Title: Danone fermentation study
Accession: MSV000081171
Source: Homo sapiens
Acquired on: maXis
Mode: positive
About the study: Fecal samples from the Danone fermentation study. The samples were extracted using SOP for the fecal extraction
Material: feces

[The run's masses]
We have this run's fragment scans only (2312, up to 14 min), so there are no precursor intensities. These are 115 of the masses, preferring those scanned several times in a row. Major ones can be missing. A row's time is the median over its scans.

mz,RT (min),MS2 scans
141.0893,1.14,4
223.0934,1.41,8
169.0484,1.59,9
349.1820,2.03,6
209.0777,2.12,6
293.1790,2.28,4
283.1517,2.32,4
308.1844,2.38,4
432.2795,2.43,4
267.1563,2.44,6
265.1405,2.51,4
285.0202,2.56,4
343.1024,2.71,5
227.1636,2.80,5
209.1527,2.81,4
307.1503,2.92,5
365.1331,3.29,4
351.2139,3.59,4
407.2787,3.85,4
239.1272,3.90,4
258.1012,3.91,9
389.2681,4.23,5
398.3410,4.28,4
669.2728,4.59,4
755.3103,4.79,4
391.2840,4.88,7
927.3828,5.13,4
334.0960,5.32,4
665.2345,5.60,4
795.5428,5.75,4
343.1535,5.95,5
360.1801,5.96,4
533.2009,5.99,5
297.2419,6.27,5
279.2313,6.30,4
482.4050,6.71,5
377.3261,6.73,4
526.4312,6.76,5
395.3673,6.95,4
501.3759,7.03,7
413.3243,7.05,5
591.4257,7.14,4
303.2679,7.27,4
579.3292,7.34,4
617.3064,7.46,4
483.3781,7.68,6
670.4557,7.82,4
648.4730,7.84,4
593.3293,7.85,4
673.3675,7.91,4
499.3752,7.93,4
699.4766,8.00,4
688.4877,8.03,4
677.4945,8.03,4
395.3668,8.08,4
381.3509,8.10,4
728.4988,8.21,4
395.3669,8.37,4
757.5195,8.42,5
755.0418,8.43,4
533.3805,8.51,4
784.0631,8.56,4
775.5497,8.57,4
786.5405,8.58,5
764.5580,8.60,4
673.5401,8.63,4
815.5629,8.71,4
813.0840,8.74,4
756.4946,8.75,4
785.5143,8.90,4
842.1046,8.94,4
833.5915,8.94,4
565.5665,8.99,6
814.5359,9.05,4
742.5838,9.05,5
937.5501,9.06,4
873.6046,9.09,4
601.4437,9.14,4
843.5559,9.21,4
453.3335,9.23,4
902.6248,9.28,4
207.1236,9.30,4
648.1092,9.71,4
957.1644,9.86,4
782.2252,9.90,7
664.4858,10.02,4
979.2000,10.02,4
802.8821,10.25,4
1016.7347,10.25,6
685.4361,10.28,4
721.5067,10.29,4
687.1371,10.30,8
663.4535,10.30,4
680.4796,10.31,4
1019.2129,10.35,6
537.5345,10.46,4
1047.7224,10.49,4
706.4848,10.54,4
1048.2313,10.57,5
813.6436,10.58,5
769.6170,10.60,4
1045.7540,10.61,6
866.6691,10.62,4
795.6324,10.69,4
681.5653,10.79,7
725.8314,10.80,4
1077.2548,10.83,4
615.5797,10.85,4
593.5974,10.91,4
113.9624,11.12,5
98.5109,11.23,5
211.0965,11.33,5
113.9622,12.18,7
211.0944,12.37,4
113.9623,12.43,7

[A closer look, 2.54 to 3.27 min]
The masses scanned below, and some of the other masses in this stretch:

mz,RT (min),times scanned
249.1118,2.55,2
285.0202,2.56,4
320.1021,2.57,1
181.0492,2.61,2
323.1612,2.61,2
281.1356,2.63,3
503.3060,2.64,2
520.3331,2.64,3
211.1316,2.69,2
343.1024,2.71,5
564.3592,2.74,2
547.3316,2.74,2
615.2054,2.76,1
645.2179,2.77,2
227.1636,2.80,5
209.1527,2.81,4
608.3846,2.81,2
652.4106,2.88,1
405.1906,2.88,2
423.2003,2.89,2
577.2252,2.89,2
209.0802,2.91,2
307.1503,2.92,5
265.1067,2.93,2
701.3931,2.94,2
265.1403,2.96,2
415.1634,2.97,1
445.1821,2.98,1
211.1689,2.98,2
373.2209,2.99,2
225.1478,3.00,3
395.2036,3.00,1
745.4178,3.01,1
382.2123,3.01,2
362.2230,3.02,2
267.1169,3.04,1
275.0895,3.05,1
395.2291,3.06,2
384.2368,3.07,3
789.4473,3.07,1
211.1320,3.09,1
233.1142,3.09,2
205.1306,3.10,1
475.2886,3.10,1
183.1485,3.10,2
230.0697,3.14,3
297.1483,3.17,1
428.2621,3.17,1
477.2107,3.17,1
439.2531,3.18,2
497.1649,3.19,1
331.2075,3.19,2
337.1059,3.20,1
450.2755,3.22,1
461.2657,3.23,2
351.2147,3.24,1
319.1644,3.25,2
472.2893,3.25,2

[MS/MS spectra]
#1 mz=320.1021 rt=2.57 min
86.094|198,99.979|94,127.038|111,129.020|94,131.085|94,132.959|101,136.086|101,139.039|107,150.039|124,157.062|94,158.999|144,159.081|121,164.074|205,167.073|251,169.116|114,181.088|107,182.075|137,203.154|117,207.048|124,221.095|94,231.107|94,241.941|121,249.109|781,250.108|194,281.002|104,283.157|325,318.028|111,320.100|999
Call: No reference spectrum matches. No formula scored well. Low-mass fragments fit 139.039 C7H7O3+, 131.085 C10H11+, 127.038 C6H7O3+.

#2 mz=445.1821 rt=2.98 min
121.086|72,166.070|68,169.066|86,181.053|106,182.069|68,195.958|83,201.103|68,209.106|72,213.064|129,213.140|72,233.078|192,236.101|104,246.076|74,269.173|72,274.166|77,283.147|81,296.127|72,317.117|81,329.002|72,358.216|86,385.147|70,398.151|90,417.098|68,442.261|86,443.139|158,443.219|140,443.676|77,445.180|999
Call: Best ion formula, uncertain: C22H30NaO8+. A better scan would help confirm this.

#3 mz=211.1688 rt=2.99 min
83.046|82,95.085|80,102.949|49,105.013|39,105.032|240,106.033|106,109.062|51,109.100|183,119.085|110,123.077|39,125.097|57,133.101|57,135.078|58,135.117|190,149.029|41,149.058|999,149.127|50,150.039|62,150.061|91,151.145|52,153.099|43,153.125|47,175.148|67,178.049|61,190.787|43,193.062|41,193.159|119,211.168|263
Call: Ion formula C13H23O2+; adduct and structure open. A better scan would help confirm this. Much of the strong signal is not assigned to this ion.

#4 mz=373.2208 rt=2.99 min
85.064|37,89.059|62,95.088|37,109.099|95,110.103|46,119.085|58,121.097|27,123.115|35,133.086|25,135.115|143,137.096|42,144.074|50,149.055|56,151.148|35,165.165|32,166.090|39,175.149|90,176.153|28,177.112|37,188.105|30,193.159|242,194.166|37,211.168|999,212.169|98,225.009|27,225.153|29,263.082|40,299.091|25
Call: [M+H]+ of C19H32O7; a weak lead is CC1=C(CCC(C)OC2OC(CO)C(O)C(O)C2O)C(C)(C)CC(=O)C1 or something close to it. Class: Fatty Acyls.
Annotated peaks:
- 89.059 = C4H9O2+
- 119.085 = C9H11+
- 137.096 = C9H13O+
- 193.159 = C13H21O+ (loss of C6H12O6)
- 211.168 = C13H23O2+ (loss of C6H10O5)

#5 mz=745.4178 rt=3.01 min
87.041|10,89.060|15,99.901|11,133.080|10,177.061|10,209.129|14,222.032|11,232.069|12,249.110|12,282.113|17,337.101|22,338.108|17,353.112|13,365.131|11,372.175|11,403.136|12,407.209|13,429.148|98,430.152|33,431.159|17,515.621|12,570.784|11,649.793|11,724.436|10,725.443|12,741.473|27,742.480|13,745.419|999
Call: Best ion formula, uncertain: C32H66NaO17+. This ion alone may not settle the call.

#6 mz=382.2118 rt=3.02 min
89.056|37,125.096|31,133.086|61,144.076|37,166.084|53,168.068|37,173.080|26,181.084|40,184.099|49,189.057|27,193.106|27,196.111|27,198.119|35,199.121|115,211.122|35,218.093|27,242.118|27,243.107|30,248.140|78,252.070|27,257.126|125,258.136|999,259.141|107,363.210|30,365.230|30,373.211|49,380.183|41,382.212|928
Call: Ion C22H28N3O3+, likely [M+H]+ of C22H27N3O3; structure open. A better scan would help confirm this.
Annotated peaks:
- 181.084 = C10H13O3+
- 199.121 = C13H15N2+ (loss of C9H13NO3)
- 258.136 = C15H18N2O2+•
- 382.212 = C22H28N3O3+ (precursor)

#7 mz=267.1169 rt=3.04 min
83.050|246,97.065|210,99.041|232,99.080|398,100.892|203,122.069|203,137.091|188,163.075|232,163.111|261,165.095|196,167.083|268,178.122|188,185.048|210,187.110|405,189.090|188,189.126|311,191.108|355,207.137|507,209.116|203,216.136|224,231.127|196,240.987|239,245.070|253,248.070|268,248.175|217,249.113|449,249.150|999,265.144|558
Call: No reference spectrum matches. No formula scored well. Low-mass fragments fit 163.111 C11H15O+, 99.080 C6H11O+, 97.065 C6H9O+.

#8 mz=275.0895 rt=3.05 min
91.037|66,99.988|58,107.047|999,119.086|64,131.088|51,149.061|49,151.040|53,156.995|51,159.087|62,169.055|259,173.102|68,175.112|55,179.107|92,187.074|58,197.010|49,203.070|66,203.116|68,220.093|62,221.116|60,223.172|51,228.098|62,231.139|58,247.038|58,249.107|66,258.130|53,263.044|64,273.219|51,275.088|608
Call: Best ion formula, uncertain: C15H15O5+. A better scan would help confirm this. Much of the strong signal is not assigned to this ion.

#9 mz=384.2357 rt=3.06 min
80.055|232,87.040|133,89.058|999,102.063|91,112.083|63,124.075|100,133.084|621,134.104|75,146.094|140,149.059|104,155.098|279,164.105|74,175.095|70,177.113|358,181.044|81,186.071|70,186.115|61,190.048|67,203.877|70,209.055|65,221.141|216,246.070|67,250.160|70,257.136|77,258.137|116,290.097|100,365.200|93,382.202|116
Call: Best ion formula, uncertain: C20H34NO6+. A better scan would help confirm this. Much of the strong signal is not assigned to this ion.

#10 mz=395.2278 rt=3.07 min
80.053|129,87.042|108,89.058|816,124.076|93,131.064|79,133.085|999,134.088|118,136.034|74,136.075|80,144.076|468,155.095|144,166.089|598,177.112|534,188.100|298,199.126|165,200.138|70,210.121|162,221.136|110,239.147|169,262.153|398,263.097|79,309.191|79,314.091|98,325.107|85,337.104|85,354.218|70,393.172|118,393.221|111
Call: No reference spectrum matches. No formula scored well. Low-mass fragments fit 144.076 C5H10N3O2+, 136.075 C8H10NO+.

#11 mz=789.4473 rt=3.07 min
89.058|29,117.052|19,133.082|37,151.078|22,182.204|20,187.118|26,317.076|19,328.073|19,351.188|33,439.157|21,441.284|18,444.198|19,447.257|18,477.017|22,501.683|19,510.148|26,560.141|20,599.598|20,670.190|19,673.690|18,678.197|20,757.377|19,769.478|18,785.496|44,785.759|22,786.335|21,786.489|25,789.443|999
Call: Best ion formula, uncertain: C34H70NaO18+. This ion alone may not settle the call.

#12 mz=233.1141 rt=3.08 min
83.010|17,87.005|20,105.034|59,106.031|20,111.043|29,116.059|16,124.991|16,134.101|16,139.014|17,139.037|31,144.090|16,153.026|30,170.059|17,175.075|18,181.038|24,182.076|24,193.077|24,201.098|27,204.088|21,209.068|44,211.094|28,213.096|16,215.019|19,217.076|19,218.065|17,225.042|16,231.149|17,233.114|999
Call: Best ion formula, uncertain: C12H18NaO3+. A better scan would help confirm this.

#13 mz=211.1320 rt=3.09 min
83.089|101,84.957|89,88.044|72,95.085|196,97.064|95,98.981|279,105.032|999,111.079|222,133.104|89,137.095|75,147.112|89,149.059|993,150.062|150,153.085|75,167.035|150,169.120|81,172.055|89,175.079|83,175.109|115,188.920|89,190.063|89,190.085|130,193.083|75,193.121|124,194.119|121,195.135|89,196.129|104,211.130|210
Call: Best ion formula, uncertain: C12H19O3+. Much of the strong signal is not assigned to this ion.

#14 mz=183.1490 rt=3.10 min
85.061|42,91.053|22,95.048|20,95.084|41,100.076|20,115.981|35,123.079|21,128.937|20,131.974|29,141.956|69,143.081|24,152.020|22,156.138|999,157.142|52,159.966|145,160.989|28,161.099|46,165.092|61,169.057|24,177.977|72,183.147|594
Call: Ion C10H19N2O+, likely [M+H]+ of C10H18N2O; structure open. A better scan would help confirm this.
Annotated peaks:
- 156.138 = C9H18NO+ (loss of HCN)
- 183.147 = C10H19N2O+ (precursor)

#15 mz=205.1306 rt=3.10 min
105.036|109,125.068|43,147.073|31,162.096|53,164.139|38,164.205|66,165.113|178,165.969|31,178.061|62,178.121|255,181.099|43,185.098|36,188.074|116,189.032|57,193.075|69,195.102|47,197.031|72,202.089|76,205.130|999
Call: Appears at about the same time as scan 14, and the two masses fit one molecule, C10H18N2O, as [M+H]+ there and [M+Na]+ here. That would make the ion C10H18N2NaO+.

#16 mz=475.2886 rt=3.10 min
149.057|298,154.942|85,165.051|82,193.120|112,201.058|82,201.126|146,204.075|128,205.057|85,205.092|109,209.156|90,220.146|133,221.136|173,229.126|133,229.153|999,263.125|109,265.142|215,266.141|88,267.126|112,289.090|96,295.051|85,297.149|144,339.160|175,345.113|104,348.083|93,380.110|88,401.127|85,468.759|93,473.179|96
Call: Best ion formula, uncertain: C25H39N4O5+. A better scan would help confirm this.
Annotated peaks:
- 149.057 = C7H7N3O+•
- 193.120 = C10H15N3O+•
- 201.126 = C14H17O+
- 204.075 = C10H10N3O2+
- 205.092 = C6H13N4O4+
- 229.153 = C11H21N2O3+
- 265.142 = C15H21O4+
- 297.149 = C19H21O3+ (loss of C6H18N4O2)

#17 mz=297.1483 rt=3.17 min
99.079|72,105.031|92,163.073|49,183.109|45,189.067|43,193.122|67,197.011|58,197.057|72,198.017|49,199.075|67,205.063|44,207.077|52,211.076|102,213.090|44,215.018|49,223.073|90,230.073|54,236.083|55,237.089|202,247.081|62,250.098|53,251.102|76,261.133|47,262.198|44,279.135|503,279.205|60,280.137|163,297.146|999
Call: Ion C19H21O3+, likely [M+H]+ of C19H20O3; structure open.
Annotated peaks:
- 99.079 = C6H11O+ (loss of C13H10O2)
- 199.075 = C13H11O2+ (loss of C6H10O)
- 213.090 = C14H13O2+ (loss of C5H8O)
- 236.083 = C16H12O2+•
- 237.089 = C16H13O2+ (loss of C3H8O)
- 250.098 = C17H14O2+•
- 279.135 = C19H19O2+ (loss of H2O)
- 297.146 = C19H21O3+ (precursor)
Candidates for C19H20O3 [M+H]+, with the chance of each:
- Cryptotanshinone, CC1COC2=C1C(=O)C(=O)c1c2ccc2c1CCCC2(C)C 0.11
- CC1(C)Cc2coc3c2C(C)(c2ccccc2C3=O)C1(C)O 0.03
- acerogenin E, O=C1CCCCc2ccc(O)c(c2)-c2cc(ccc2O)CC1 0.03
- something else 0.83

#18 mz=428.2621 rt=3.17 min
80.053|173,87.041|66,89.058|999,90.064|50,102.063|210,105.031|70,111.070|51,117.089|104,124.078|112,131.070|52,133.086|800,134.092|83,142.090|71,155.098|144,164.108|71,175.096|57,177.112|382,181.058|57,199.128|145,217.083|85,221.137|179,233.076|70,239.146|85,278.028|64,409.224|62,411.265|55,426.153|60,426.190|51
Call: Best ion formula, uncertain: C22H38NO7+. A better scan would help confirm this.
Annotated peaks:
- 89.058 = C4H9O2+
- 131.070 = C6H11O3+
- 133.086 = C6H13O3+
- 175.096 = C8H15O4+
- 177.112 = C8H17O4+
- 221.137 = C10H21O5+

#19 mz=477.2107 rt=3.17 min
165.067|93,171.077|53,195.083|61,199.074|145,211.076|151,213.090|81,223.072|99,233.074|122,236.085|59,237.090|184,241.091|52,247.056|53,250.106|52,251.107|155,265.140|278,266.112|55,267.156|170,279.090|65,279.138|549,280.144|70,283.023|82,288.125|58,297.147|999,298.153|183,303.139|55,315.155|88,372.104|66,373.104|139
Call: Ion C25H33O9+, likely [M+H]+ of C25H32O9; structure open. A better scan would help confirm this.
Annotated peaks:
- 199.074 = C13H11O2+
- 213.090 = C14H13O2+
- 237.090 = C16H13O2+
- 241.091 = C8H17O8+
- 279.138 = C19H19O2+ (loss of C6H14O7)
- 297.147 = C19H21O3+ (loss of C6H12O6)

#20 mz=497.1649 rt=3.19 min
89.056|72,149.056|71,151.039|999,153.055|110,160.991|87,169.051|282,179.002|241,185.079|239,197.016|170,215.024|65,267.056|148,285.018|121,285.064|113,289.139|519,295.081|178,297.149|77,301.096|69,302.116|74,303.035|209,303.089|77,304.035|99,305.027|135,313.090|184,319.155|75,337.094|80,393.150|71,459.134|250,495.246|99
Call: Ion C23H29O12+, likely [M+H]+ of C23H28O12; structure open.

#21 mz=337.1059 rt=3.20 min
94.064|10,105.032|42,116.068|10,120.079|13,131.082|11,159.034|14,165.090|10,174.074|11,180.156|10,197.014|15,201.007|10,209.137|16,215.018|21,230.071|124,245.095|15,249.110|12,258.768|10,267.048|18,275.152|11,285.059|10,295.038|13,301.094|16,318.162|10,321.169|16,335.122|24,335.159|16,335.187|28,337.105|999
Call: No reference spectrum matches. No formula scored well. Low-mass fragments fit 94.064 C6H8N+.

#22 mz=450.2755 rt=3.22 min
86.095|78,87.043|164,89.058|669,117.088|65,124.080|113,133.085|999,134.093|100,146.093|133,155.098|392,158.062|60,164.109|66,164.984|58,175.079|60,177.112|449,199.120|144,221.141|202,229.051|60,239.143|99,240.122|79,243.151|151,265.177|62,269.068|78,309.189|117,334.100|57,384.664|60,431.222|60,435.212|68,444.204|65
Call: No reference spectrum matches. No formula scored well. Low-mass fragments fit 87.043 C4H7O2+, 86.095 C5H12N+.

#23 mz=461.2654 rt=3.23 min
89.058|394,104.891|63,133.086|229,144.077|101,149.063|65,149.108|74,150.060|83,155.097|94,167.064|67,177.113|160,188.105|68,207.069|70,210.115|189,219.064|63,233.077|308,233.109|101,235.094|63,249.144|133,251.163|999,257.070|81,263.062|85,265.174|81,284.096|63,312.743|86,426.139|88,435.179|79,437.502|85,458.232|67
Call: Best ion formula, uncertain: C25H37N2O6+. A better scan would help confirm this.
Annotated peaks:
- 188.105 = C12H14NO+
- 219.064 = C12H11O4+
- 249.144 = C10H21N2O5+
- 251.163 = C15H23O3+
- 265.174 = C11H25N2O5+ (loss of C14H12O)

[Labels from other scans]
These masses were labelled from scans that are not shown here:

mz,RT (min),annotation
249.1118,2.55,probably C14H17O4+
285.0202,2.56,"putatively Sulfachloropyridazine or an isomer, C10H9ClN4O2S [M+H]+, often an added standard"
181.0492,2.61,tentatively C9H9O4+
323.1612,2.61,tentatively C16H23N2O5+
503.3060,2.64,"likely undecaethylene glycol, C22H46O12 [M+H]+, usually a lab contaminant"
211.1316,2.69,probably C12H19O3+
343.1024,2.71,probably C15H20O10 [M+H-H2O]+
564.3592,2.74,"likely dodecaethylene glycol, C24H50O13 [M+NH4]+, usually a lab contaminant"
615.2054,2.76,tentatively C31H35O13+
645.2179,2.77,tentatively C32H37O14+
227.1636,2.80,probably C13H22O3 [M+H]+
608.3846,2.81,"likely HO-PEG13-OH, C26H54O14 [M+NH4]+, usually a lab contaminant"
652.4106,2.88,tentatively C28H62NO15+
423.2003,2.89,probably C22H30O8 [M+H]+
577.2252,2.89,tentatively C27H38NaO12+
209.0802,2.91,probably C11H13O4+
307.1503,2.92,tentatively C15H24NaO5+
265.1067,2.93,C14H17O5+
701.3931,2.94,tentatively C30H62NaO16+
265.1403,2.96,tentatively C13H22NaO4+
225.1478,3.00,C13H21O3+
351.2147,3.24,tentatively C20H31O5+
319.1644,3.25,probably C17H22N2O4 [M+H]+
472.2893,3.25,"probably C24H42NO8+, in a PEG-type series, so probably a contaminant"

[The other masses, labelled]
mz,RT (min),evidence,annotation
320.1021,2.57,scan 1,no label
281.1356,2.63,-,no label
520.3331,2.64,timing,"probably [M+NH4]+ of the molecule that gives 503.3060 (likely undecaethylene glycol), usually a lab contaminant"
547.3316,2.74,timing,"probably [M+H]+ of the molecule that gives 564.3592 (likely dodecaethylene glycol), usually a lab contaminant"
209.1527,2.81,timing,probably [M+H-H2O]+ of the molecule that gives 227.1636 (C13H22O3)
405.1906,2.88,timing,probably [M+H-H2O]+ of the molecule that gives 423.2003 (C22H30O8)
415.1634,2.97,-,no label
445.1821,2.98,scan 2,tentatively C22H30NaO8+
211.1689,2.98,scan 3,probably C13H23O2+ (the spectrum may be mixed)
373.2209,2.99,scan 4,"tentatively CC1=C(CCC(C)OC2OC(CO)C(O)C(O)C2O)C(C)(C)CC(=O)C1 or an isomer, C19H32O7 [M+H]+"
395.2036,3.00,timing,probably [M+Na]+ of the molecule that gives 373.2209 (C19H32O7)
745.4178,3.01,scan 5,tentatively C32H66NaO17+
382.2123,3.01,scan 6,probably C22H27N3O3 [M+H]+
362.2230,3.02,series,"likely an ethoxylated polymer, one of a series with steps of C2H4O"
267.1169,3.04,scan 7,no label
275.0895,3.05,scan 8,tentatively C15H15O5+ (the spectrum may be mixed)
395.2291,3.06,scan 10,no label
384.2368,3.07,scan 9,"tentatively C20H34NO6+ (the spectrum may be mixed), in a PEG-type series, so probably a contaminant"
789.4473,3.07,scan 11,tentatively C34H70NaO18+
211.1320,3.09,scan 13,tentatively C12H19O3+ (the spectrum may be mixed)
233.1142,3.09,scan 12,tentatively C12H18NaO3+
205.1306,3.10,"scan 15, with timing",probably [M+Na]+ of the molecule that gives 183.1485 (C10H18N2O)
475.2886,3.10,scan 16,tentatively C25H39N4O5+
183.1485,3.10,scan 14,probably C10H18N2O [M+H]+
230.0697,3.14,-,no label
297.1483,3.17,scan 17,probably C19H20O3 [M+H]+
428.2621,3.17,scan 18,"tentatively C22H38NO7+, in a PEG-type series, so probably a contaminant"
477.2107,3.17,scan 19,probably C25H32O9 [M+H]+
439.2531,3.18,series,"likely an ethoxylated polymer, one of a series with steps of C2H4O"
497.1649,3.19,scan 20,probably C23H28O12 [M+H]+
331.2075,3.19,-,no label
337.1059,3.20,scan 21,no label
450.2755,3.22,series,"likely an ethoxylated polymer, one of a series with steps of C2H4O"
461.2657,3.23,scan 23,tentatively C25H37N2O6+

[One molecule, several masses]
- At 2.64 min, 2 masses probably come from one molecule, likely undecaethylene glycol (C22H46O12), usually a lab contaminant: 503.3060 [M+H]+ and 520.3331 [M+NH4]+.
- At 2.74 min, 2 masses probably come from one molecule, likely dodecaethylene glycol (C24H50O13), usually a lab contaminant: 564.3592 [M+NH4]+ and 547.3316 [M+H]+.
- At 2.80 min, 2 masses probably come from one molecule, C13H22O3: 227.1636 [M+H]+ and 209.1527 [M+H-H2O]+.
- At 2.89 min, 2 masses probably come from one molecule, C22H30O8: 423.2003 [M+H]+ and 405.1906 [M+H-H2O]+.
- At 2.99 min, 2 masses probably come from one molecule, tentatively CC1=C(CCC(C)OC2OC(CO)C(O)C(O)C2O)C(C)(C)CC(=O)C1 or an isomer (C19H32O7): 373.2209 [M+H]+ and 395.2036 [M+Na]+.
- At 3.10 min, 2 masses probably come from one molecule, C10H18N2O: 183.1485 [M+H]+ and 205.1306 [M+Na]+.